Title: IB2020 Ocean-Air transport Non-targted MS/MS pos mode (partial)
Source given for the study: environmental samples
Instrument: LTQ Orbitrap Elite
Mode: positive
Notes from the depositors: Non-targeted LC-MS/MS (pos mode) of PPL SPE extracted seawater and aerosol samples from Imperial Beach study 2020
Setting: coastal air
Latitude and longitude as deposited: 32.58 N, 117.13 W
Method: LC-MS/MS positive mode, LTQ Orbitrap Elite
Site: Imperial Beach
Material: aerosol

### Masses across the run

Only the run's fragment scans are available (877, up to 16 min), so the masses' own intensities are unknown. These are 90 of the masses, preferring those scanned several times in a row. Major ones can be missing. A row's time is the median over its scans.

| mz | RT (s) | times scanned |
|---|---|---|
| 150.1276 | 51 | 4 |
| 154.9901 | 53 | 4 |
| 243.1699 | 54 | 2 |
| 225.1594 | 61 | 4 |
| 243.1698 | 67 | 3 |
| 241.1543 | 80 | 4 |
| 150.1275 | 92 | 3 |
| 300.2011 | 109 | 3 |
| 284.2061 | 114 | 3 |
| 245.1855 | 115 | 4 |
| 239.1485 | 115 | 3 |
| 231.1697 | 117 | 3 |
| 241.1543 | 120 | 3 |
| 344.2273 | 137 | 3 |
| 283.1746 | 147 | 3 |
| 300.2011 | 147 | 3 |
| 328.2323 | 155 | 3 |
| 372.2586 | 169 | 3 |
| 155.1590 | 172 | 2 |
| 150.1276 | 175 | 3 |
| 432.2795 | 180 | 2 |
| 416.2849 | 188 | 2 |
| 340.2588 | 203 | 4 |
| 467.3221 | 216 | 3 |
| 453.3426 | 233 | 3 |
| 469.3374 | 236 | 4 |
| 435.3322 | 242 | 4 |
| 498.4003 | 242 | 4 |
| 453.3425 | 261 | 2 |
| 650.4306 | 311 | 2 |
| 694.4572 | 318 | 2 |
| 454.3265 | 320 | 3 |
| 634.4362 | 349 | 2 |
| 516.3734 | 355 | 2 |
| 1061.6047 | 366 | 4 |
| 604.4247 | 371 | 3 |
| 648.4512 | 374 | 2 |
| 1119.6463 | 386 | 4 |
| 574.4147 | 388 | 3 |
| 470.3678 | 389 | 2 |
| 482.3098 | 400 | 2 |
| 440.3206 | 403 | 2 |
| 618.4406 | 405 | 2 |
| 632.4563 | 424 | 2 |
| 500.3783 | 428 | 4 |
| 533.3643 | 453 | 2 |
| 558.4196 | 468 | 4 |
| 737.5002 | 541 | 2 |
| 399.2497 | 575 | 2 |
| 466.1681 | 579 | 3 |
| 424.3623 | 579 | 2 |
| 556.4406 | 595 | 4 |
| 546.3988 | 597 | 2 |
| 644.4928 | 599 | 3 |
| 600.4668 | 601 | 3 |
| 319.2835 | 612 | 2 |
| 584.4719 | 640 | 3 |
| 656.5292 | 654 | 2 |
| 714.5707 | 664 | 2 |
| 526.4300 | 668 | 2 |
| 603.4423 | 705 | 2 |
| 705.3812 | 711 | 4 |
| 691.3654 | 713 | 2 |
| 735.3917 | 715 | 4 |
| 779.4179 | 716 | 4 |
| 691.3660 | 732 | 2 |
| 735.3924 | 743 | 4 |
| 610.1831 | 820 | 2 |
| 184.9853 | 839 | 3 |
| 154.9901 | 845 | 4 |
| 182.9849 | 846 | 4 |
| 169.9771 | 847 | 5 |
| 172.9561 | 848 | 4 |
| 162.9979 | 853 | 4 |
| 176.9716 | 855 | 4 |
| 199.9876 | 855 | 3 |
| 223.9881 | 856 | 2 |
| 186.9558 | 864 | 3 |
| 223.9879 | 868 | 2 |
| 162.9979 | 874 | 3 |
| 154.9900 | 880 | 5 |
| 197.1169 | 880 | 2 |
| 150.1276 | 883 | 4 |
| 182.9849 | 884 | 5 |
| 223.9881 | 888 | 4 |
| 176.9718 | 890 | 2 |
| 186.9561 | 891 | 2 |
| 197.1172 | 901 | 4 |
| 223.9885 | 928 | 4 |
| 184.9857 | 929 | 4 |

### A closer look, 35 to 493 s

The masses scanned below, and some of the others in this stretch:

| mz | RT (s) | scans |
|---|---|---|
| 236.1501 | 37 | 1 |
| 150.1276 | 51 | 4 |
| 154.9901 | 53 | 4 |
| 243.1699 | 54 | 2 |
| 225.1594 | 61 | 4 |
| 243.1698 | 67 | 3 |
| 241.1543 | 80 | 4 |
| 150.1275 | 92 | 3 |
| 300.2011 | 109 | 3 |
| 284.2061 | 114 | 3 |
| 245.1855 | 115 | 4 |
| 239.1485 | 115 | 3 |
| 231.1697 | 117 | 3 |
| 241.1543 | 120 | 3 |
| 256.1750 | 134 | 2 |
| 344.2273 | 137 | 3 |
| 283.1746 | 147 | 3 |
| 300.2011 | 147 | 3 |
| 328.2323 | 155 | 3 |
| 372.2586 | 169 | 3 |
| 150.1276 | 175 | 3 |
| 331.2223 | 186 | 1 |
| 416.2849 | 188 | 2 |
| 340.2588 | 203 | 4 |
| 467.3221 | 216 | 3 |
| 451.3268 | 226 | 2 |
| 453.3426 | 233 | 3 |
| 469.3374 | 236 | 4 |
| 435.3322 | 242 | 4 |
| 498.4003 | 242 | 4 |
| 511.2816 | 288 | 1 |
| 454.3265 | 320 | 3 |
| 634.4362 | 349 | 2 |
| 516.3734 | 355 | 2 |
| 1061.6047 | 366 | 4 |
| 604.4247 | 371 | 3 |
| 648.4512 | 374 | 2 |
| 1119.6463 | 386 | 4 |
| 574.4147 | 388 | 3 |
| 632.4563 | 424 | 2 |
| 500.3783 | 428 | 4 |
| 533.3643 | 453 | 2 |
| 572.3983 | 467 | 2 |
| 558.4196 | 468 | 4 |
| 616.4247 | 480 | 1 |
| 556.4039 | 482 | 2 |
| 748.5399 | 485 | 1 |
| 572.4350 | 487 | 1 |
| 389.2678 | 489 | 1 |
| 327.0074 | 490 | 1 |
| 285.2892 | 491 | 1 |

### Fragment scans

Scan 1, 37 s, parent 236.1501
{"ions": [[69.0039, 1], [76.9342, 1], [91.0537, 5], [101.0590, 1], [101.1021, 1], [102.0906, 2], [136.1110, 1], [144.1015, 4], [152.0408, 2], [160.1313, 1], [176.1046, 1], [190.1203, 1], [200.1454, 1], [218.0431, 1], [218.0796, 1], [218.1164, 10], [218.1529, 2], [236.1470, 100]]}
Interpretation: By mass alone: 144.1015 C7H14NO2+, 102.0906 C5H12NO+, 101.0590 C5H9O2+. No formula scored well. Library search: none.

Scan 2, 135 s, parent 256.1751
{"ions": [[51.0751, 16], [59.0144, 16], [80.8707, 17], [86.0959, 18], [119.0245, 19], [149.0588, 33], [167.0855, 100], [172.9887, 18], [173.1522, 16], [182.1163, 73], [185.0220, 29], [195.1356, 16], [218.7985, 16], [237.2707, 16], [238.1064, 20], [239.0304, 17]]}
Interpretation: Ion formula probably C10H26NO6+. This ion alone may not settle the call.

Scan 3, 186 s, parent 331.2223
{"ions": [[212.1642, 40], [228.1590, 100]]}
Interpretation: Tentative formulas, best first: C16H31N2O5+, score 0.77. Top candidate: [M+H]+ of C16H30N2O5. Assuming C16H31N2O5+: assigned ions: 228.1590 C12H22NO3+, 212.1642 C12H22NO2+. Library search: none.

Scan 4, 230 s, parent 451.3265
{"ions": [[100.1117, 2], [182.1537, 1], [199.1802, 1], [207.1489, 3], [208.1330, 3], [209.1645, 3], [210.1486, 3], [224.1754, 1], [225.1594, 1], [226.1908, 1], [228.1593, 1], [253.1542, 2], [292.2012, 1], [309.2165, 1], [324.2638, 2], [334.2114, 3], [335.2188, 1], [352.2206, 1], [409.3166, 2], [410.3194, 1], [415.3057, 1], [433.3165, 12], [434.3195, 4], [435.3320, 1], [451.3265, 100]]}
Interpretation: C24H43N4O4+; most likely C24H42N4O4 as [M+H]+. No structure assigned. Confidence 0.73.
Chance of each structure for C24H42N4O4 [M+H]+: 0.10 O=C1CC=CCC(=O)NCCCCCCNC(=O)CCCCC(=O)NCCCCCCN1 (in silico) | 0.90 other
Peak formulas, by exact mass: 100.1117: C6H14N+ | 182.1537: C11H20NO+ | 199.1802: C11H23N2O+ | 207.1489: C12H19N2O+ | 208.1330: C12H18NO2+ | 209.1645: C12H21N2O+ | 210.1486: C12H20NO2+ | 224.1754: C12H22N3O+ | 225.1594: C12H21N2O2+ | 226.1908: C12H24N3O+ | 228.1593: C12H22NO3+ | 253.1542: C13H21N2O3+ | 292.2012: C16H26N3O2+ | 309.2165: C17H29N2O3+ | 324.2638: C18H34N3O2+ | 334.2114: C18H28N3O3+ | 409.3166: C22H41N4O3+ (C2H2O lost) | 415.3057: C24H39N4O2+ (2 H2O lost) | 433.3165: C24H41N4O3+ (H2O lost) | 451.3265: C24H43N4O4+ (precursor)

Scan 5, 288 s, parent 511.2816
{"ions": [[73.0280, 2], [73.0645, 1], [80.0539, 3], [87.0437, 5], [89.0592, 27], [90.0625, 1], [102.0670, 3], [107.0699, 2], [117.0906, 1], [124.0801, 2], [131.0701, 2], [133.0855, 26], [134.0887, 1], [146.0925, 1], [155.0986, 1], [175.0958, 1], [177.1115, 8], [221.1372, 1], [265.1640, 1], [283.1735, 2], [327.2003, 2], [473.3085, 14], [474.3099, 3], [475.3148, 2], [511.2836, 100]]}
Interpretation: By mass alone: 133.0855 C6H13O3+, 131.0701 C6H11O3+, 107.0699 C4H11O3+, 89.0592 C4H9O2+, 87.0437 C4H7O2+, 73.0280 C3H5O2+. Commonly read as 133.0855 (polyethylene glycol unit), 89.0592 (polyethylene glycol unit), though other structures fit. No formula scored well. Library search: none.

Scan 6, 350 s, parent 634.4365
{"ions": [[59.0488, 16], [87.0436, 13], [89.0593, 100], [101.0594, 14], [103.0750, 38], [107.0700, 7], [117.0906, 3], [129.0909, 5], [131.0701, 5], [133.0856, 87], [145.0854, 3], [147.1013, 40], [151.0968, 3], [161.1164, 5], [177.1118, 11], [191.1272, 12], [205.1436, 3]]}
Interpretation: C29H64NO13+; most likely C29H60O13 as [M+NH4]+. No structure assigned. Confidence 0.88. Class: Organooxygen compounds.
Chance of each structure for C29H60O13 [M+NH4]+: 0.14 CCCCOCCOCCOCCOCCOCCOCCOCCOCCOCCOCCOCCOCCOC | 0.86 other
Peak formulas, by exact mass: 59.0488: C3H7O+ | 87.0436: C4H7O2+ | 89.0593: C4H9O2+ | 101.0594: C5H9O2+ | 103.0750: C5H11O2+ | 107.0700: C4H11O3+ | 129.0909: C7H13O2+ | 131.0701: C6H11O3+ | 133.0856: C6H13O3+ | 147.1013: C7H15O3+ | 161.1164: C8H17O3+ | 177.1118: C8H17O4+ | 191.1272: C9H19O4+

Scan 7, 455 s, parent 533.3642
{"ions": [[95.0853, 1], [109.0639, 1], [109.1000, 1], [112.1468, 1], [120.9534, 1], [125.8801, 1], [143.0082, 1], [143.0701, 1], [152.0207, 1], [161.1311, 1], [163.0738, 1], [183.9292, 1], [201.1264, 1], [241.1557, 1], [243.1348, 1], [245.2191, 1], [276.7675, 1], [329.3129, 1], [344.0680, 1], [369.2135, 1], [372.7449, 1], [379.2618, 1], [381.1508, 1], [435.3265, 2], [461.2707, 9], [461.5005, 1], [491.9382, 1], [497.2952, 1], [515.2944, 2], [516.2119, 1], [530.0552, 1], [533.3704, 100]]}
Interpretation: By mass alone: 143.0701 C7H11O3+, 95.0853 C7H11+. No formula scored well. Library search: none.

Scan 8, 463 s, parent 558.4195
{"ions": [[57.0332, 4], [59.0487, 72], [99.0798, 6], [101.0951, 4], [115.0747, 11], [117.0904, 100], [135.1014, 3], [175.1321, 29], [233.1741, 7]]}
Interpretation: PPG (9), CC(O)COC(C)COC(C)COC(C)COC(C)COC(C)COC(C)COC(C)COC(C)CO; C27H56O10, [M+NH4]+. No standard was run. Confidence 0.95. Class: Organooxygen compounds.
Chance of each structure for C27H56O10 [M+NH4]+: 0.95 PPG (9), CC(O)COC(C)COC(C)COC(C)COC(C)COC(C)COC(C)COC(C)COC(C)CO | 0.05 other
Peak formulas, by exact mass: 59.0487: C3H7O+ | 99.0798: C6H11O+ | 115.0747: C6H11O2+ | 117.0904: C6H13O2+ | 175.1321: C9H19O3+ | 233.1741: C12H25O4+

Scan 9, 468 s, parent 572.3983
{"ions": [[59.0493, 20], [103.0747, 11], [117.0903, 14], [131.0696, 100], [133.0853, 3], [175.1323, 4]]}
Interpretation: C27H58NO11+; most likely C27H54O11 as [M+NH4]+. No structure assigned. Confidence 0.97. Class: Organooxygen compounds.
Chance of each structure for C27H54O11 [M+NH4]+: 0.21 CC(O)COC(C)COC(C)COC(C)COC(C)COC(C)COC(C)COC(C)COC(C)C(=O)O (in silico) | 0.06 CC(O)COC(C)COC(C)COC(C)C(=O)OC(C)COC(C)COC(C)COC(C)COC(C)CO | 0.04 CC(O)COC(C)COC(C)COC(C)COC(C)COC(C)COC(C)COC(C)COCCC(=O)O | 0.69 other
Peak formulas, by exact mass: 59.0493: C3H7O+ | 103.0747: C5H11O2+ | 117.0903: C6H13O2+ | 131.0696: C6H11O3+ | 175.1323: C9H19O3+

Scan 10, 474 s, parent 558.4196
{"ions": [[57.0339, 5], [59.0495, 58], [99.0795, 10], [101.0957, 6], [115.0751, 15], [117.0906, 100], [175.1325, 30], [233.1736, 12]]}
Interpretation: PPG (9), CC(O)COC(C)COC(C)COC(C)COC(C)COC(C)COC(C)COC(C)COC(C)CO; C27H56O10, [M+NH4]+. No standard was run. Confidence 0.93. Class: Organooxygen compounds.
Chance of each structure for C27H56O10 [M+NH4]+: 0.93 PPG (9), CC(O)COC(C)COC(C)COC(C)COC(C)COC(C)COC(C)COC(C)COC(C)CO | 0.07 other
Peak formulas, by exact mass: 57.0339: C3H5O+ | 59.0495: C3H7O+ | 99.0795: C6H11O+ | 101.0957: C6H13O+ | 115.0751: C6H11O2+ | 117.0906: C6H13O2+ | 175.1325: C9H19O3+ | 233.1736: C12H25O4+

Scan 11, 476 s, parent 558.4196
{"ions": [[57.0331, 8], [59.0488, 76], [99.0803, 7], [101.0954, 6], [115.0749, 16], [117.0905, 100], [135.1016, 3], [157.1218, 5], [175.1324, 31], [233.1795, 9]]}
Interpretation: PPG (9), CC(O)COC(C)COC(C)COC(C)COC(C)COC(C)COC(C)COC(C)COC(C)CO; C27H56O10, [M+NH4]+. No standard was run. Confidence 0.95. Class: Organooxygen compounds.
Chance of each structure for C27H56O10 [M+NH4]+: 0.95 PPG (9), CC(O)COC(C)COC(C)COC(C)COC(C)COC(C)COC(C)COC(C)COC(C)CO | 0.05 other
Peak formulas, by exact mass: 57.0331: C3H5O+ | 59.0488: C3H7O+ | 99.0803: C6H11O+ | 101.0954: C6H13O+ | 115.0749: C6H11O2+ | 117.0905: C6H13O2+ | 157.1218: C9H17O2+ | 175.1324: C9H19O3+

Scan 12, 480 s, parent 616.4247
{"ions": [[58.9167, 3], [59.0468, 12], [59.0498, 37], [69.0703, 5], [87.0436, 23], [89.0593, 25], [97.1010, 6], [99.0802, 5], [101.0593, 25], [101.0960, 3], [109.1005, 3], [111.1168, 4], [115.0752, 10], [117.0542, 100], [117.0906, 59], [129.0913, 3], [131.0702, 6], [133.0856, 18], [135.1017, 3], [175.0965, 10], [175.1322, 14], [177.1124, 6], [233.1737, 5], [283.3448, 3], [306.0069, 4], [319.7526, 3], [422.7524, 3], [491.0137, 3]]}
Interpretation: C29H62NO12+; most likely C29H58O12 as [M+NH4]+. No structure assigned. Confidence 0.89.
Chance of each structure for C29H58O12 [M+NH4]+: 0.09 CC(O)COC(C)COC(C)COC(C)COC(C)COC(C)COC(C)COC(C)COC(C)COCC(=O)O (in silico) | 0.04 CC(CO)OCC(C)OCC(C)OCC(C)OCC(C)OCC(C)OCC(C)OCC(C)OCC(C)OCC(=O)O (in silico) | 0.87 other
Peak formulas, by exact mass: 59.0498: C3H7O+ | 69.0703: C5H9+ | 87.0436: C4H7O2+ | 89.0593: C4H9O2+ | 97.1010: C7H13+ | 99.0802: C6H11O+ | 101.0593: C5H9O2+ | 111.1168: C8H15+ | 115.0752: C6H11O2+ | 117.0542: C5H9O3+ | 117.0906: C6H13O2+ | 131.0702: C6H11O3+ | 133.0856: C6H13O3+ | 175.0965: C8H15O4+ | 175.1322: C9H19O3+ | 177.1124: C8H17O4+ | 233.1737: C12H25O4+

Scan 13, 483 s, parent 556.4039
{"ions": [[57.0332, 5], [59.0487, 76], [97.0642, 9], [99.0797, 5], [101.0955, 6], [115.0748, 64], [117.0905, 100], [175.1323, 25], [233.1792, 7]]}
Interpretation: C27H58NO10+; most likely C27H54O10 as [M+NH4]+. No structure assigned. Confidence 0.95. Class: Organooxygen compounds.
Chance of each structure for C27H54O10 [M+NH4]+: 0.11 CC(O)COC(C)COC(C)COC(C)COC(C)COC(C)COC(C)COC(C)COCC1CO1 (in silico) | 0.03 CC(CO)OCC(C)OCC(C)OCC(C)OCC(C)OCC(C)OCC(C)OCC(C)OCC1CO1 (in silico) | 0.86 other
Peak formulas, by exact mass: 57.0332: C3H5O+ | 59.0487: C3H7O+ | 97.0642: C6H9O+ | 99.0797: C6H11O+ | 101.0955: C6H13O+ | 115.0748: C6H11O2+ | 117.0905: C6H13O2+ | 175.1323: C9H19O3+

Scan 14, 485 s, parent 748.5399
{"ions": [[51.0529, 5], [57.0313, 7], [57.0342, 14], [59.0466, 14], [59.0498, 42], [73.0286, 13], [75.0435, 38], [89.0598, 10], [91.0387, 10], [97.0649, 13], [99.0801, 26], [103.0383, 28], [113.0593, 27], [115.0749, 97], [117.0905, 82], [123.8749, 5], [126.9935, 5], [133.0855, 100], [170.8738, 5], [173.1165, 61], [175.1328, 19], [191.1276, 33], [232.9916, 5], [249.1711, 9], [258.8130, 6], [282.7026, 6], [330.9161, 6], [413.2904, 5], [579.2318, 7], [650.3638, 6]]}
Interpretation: C36H78NO14+; most likely C36H74O14 as [M+NH4]+. No structure assigned. Confidence 0.77.
Peak formulas, by exact mass: 57.0342: C3H5O+ | 59.0498: C3H7O+ | 73.0286: C3H5O2+ | 75.0435: C3H7O2+ | 89.0598: C4H9O2+ | 91.0387: C3H7O3+ | 97.0649: C6H9O+ | 99.0801: C6H11O+ | 103.0383: C4H7O3+ | 113.0593: C6H9O2+ | 115.0749: C6H11O2+ | 117.0905: C6H13O2+ | 133.0855: C6H13O3+ | 173.1165: C9H17O3+ | 175.1328: C9H19O3+ | 191.1276: C9H19O4+ | 232.9916: C7H5O9+

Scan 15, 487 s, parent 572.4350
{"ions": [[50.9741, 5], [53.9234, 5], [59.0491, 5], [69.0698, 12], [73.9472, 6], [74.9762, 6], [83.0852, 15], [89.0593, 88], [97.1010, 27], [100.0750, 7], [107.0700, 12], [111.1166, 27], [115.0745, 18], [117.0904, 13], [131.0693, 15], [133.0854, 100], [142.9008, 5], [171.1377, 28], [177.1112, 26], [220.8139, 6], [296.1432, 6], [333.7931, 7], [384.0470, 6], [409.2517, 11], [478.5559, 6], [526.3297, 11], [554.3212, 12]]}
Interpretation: C28H62NO10+; most likely C28H58O10 as [M+NH4]+. No structure assigned. Confidence 0.94.
Chance of each structure for C28H58O10 [M+NH4]+: 0.19 CCCCCCCCCCC(O)COCCOCCOCCOCCOCCOCCOCCOCCO | 0.11 OCCCCCCCCCCCCOCCOCCOCCOCCOCCOCCOCCOCCO (in silico) | 0.70 other
Peak formulas, by exact mass: 59.0491: C3H7O+ | 69.0698: C5H9+ | 83.0852: C6H11+ | 89.0593: C4H9O2+ | 97.1010: C7H13+ | 107.0700: C4H11O3+ | 111.1166: C8H15+ | 115.0745: C6H11O2+ | 117.0904: C6H13O2+ | 131.0693: C6H11O3+ | 133.0854: C6H13O3+ | 171.1377: C10H19O2+ | 177.1112: C8H17O4+

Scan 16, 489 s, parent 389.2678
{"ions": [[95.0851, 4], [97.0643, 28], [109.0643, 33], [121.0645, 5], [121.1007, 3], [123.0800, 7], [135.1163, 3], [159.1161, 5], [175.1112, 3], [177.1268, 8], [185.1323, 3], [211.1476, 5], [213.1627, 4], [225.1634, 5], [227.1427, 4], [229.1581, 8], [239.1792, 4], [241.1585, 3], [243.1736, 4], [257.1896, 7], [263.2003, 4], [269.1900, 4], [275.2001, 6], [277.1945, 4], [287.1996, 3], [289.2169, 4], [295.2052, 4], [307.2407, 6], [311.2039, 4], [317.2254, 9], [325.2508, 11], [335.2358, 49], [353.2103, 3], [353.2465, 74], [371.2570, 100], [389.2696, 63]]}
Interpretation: [M+H]+ of C24H36O4; a weak lead is 12beta-Hydroxy-3-oxochol-4-en-24-oic Acid, CC(CCC(=O)O)C1CCC2C3CCC4=CC(=O)CCC4(C)C3CC(O)C12C or something close to it. Confidence 0.51. Class: Steroids and steroid derivatives.
Chance of each structure for C24H36O4 [M+H]+: 0.34 12beta-Hydroxy-3-oxochol-4-en-24-oic Acid, CC(CCC(=O)O)C1CCC2C3CCC4=CC(=O)CCC4(C)C3CC(O)C12C | 0.05 6beta-Hydroxy-3-oxochol-4-en-24-oic Acid, CC(CCC(=O)O)C1CCC2C3CC(O)C4=CC(=O)CCC4(C)C3CCC12C | 0.61 other
Peak formulas, by exact mass: 95.0851: C7H11+ | 97.0643: C6H9O+ | 109.0643: C7H9O+ | 121.0645: C8H9O+ | 123.0800: C8H11O+ | 159.1161: C12H15+ | 177.1268: C12H17O+ | 211.1476: C16H19+ | 225.1634: C17H21+ | 227.1427: C16H19O+ | 229.1581: C16H21O+ | 257.1896: C18H25O+ | 275.2001: C18H27O2+ | 307.2407: C23H31+ | 317.2254: C24H29+ | 325.2508: C23H33O+ (CH2O2 + H2O lost) | 335.2358: C24H31O+ (3 H2O lost) | 353.2465: C24H33O2+ (2 H2O lost) | 371.2570: C24H35O3+ (H2O lost) | 389.2696: C24H37O4+ (precursor)

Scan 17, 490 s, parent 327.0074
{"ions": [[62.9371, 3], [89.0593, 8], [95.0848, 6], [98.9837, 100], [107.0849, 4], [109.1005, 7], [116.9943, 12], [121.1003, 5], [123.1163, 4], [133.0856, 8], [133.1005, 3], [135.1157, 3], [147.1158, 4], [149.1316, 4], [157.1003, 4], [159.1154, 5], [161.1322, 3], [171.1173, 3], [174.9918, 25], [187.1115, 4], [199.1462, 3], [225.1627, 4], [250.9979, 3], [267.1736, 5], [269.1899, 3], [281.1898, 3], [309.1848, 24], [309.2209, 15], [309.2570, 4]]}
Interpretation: C9H19Cl3O4P+; most likely C9H18Cl3O4P as [M+H]+. No structure assigned. Confidence 0.77. Class: Organic phosphoric acids and derivatives.
Peak formulas, by exact mass: 95.0848: C7H11+ | 109.1005: C8H13+ | 121.1003: C9H13+ | 123.1163: C9H15+

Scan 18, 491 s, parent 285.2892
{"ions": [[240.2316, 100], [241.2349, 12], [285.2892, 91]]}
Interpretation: C17H37N2O+; most likely C17H36N2O as [M+H]+. No structure assigned. Confidence 0.89.
Chance of each structure for C17H36N2O [M+H]+: 0.47 N-[3-(Dimethylamino)propyl]dodecanamide, CCCCCCCCCCCC(=O)NCCCN(C)C | 0.06 N-[2-(dimethylamino)ethyl]tridecanamide, CCCCCCCCCCCCC(=O)NCCN(C)C | 0.05 N-[3-(ethylamino)propyl]dodecanamide, CCCCCCCCCCCC(=O)NCCCNCC | 0.42 other
Peak formulas, by exact mass: 240.2316: C15H30NO+ (C2H7N lost) | 285.2892: C17H37N2O+ (precursor)

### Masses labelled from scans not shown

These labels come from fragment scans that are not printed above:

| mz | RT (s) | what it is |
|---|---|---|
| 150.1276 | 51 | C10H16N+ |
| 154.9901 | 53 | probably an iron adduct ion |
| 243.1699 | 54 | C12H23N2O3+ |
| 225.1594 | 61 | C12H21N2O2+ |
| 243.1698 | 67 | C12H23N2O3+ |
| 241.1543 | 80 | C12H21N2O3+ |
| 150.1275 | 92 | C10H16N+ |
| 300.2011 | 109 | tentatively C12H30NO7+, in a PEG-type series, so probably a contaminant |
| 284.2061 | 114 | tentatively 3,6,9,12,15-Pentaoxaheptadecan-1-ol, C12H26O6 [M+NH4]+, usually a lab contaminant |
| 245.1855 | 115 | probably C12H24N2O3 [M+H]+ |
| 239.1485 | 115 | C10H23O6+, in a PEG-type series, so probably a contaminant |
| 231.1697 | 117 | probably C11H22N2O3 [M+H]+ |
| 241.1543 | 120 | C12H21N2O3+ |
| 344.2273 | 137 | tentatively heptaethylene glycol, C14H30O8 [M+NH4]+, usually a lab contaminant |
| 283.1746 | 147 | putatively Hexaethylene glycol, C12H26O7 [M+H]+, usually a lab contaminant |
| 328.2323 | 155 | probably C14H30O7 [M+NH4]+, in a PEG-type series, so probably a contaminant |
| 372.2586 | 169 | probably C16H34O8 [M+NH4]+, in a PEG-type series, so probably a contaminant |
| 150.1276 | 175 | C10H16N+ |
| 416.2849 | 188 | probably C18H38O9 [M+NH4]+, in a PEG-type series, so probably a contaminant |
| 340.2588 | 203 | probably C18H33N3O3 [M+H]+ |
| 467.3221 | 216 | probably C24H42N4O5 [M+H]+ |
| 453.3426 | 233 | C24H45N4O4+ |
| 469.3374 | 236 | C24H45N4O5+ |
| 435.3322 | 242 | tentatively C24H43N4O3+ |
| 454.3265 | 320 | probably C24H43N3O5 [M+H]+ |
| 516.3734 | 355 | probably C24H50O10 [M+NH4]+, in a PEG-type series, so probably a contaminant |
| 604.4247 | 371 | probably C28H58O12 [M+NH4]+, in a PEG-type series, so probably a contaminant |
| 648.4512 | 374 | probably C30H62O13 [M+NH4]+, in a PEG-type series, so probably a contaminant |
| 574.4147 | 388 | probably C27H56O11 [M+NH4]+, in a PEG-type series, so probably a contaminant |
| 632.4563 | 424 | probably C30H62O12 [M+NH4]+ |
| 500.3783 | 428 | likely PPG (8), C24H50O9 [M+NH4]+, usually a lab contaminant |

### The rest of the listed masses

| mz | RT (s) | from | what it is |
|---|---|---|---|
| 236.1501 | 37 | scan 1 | unlabelled |
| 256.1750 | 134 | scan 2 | tentatively C10H26NO6+, in a PEG-type series, so probably a contaminant |
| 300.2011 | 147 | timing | probably [M+NH4]+ of the molecule that gives 283.1746 (putatively Hexaethylene glycol), usually a lab contaminant |
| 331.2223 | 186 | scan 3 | unlabelled |
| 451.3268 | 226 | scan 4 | probably C24H42N4O4 [M+H]+ |
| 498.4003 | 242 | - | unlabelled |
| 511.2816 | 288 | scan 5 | unlabelled |
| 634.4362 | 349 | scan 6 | probably C29H60O13 [M+NH4]+ |
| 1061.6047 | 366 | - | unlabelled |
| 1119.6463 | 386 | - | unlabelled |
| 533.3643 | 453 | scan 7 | unlabelled |
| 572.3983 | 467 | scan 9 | probably C27H54O11 [M+NH4]+ |
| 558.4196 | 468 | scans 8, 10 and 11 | PPG (9), C27H56O10 [M+NH4]+, usually a lab contaminant |
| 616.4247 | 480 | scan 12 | probably C29H58O12 [M+NH4]+ |
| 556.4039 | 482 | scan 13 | probably C27H54O10 [M+NH4]+ |
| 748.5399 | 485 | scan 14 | probably C36H74O14 [M+NH4]+ |
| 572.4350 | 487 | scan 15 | probably C28H58O10 [M+NH4]+ |
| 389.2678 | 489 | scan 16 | tentatively 12beta-Hydroxy-3-oxochol-4-en-24-oic Acid or an isomer, C24H36O4 [M+H]+ |
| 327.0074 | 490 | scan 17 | probably C9H18Cl3O4P [M+H]+ |
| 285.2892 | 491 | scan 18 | probably C17H36N2O [M+H]+ |

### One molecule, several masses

- At 147 s, 2 masses probably come from one molecule, putatively Hexaethylene glycol (C12H26O7), usually a lab contaminant: 283.1746 [M+H]+ and 300.2011 [M+NH4]+.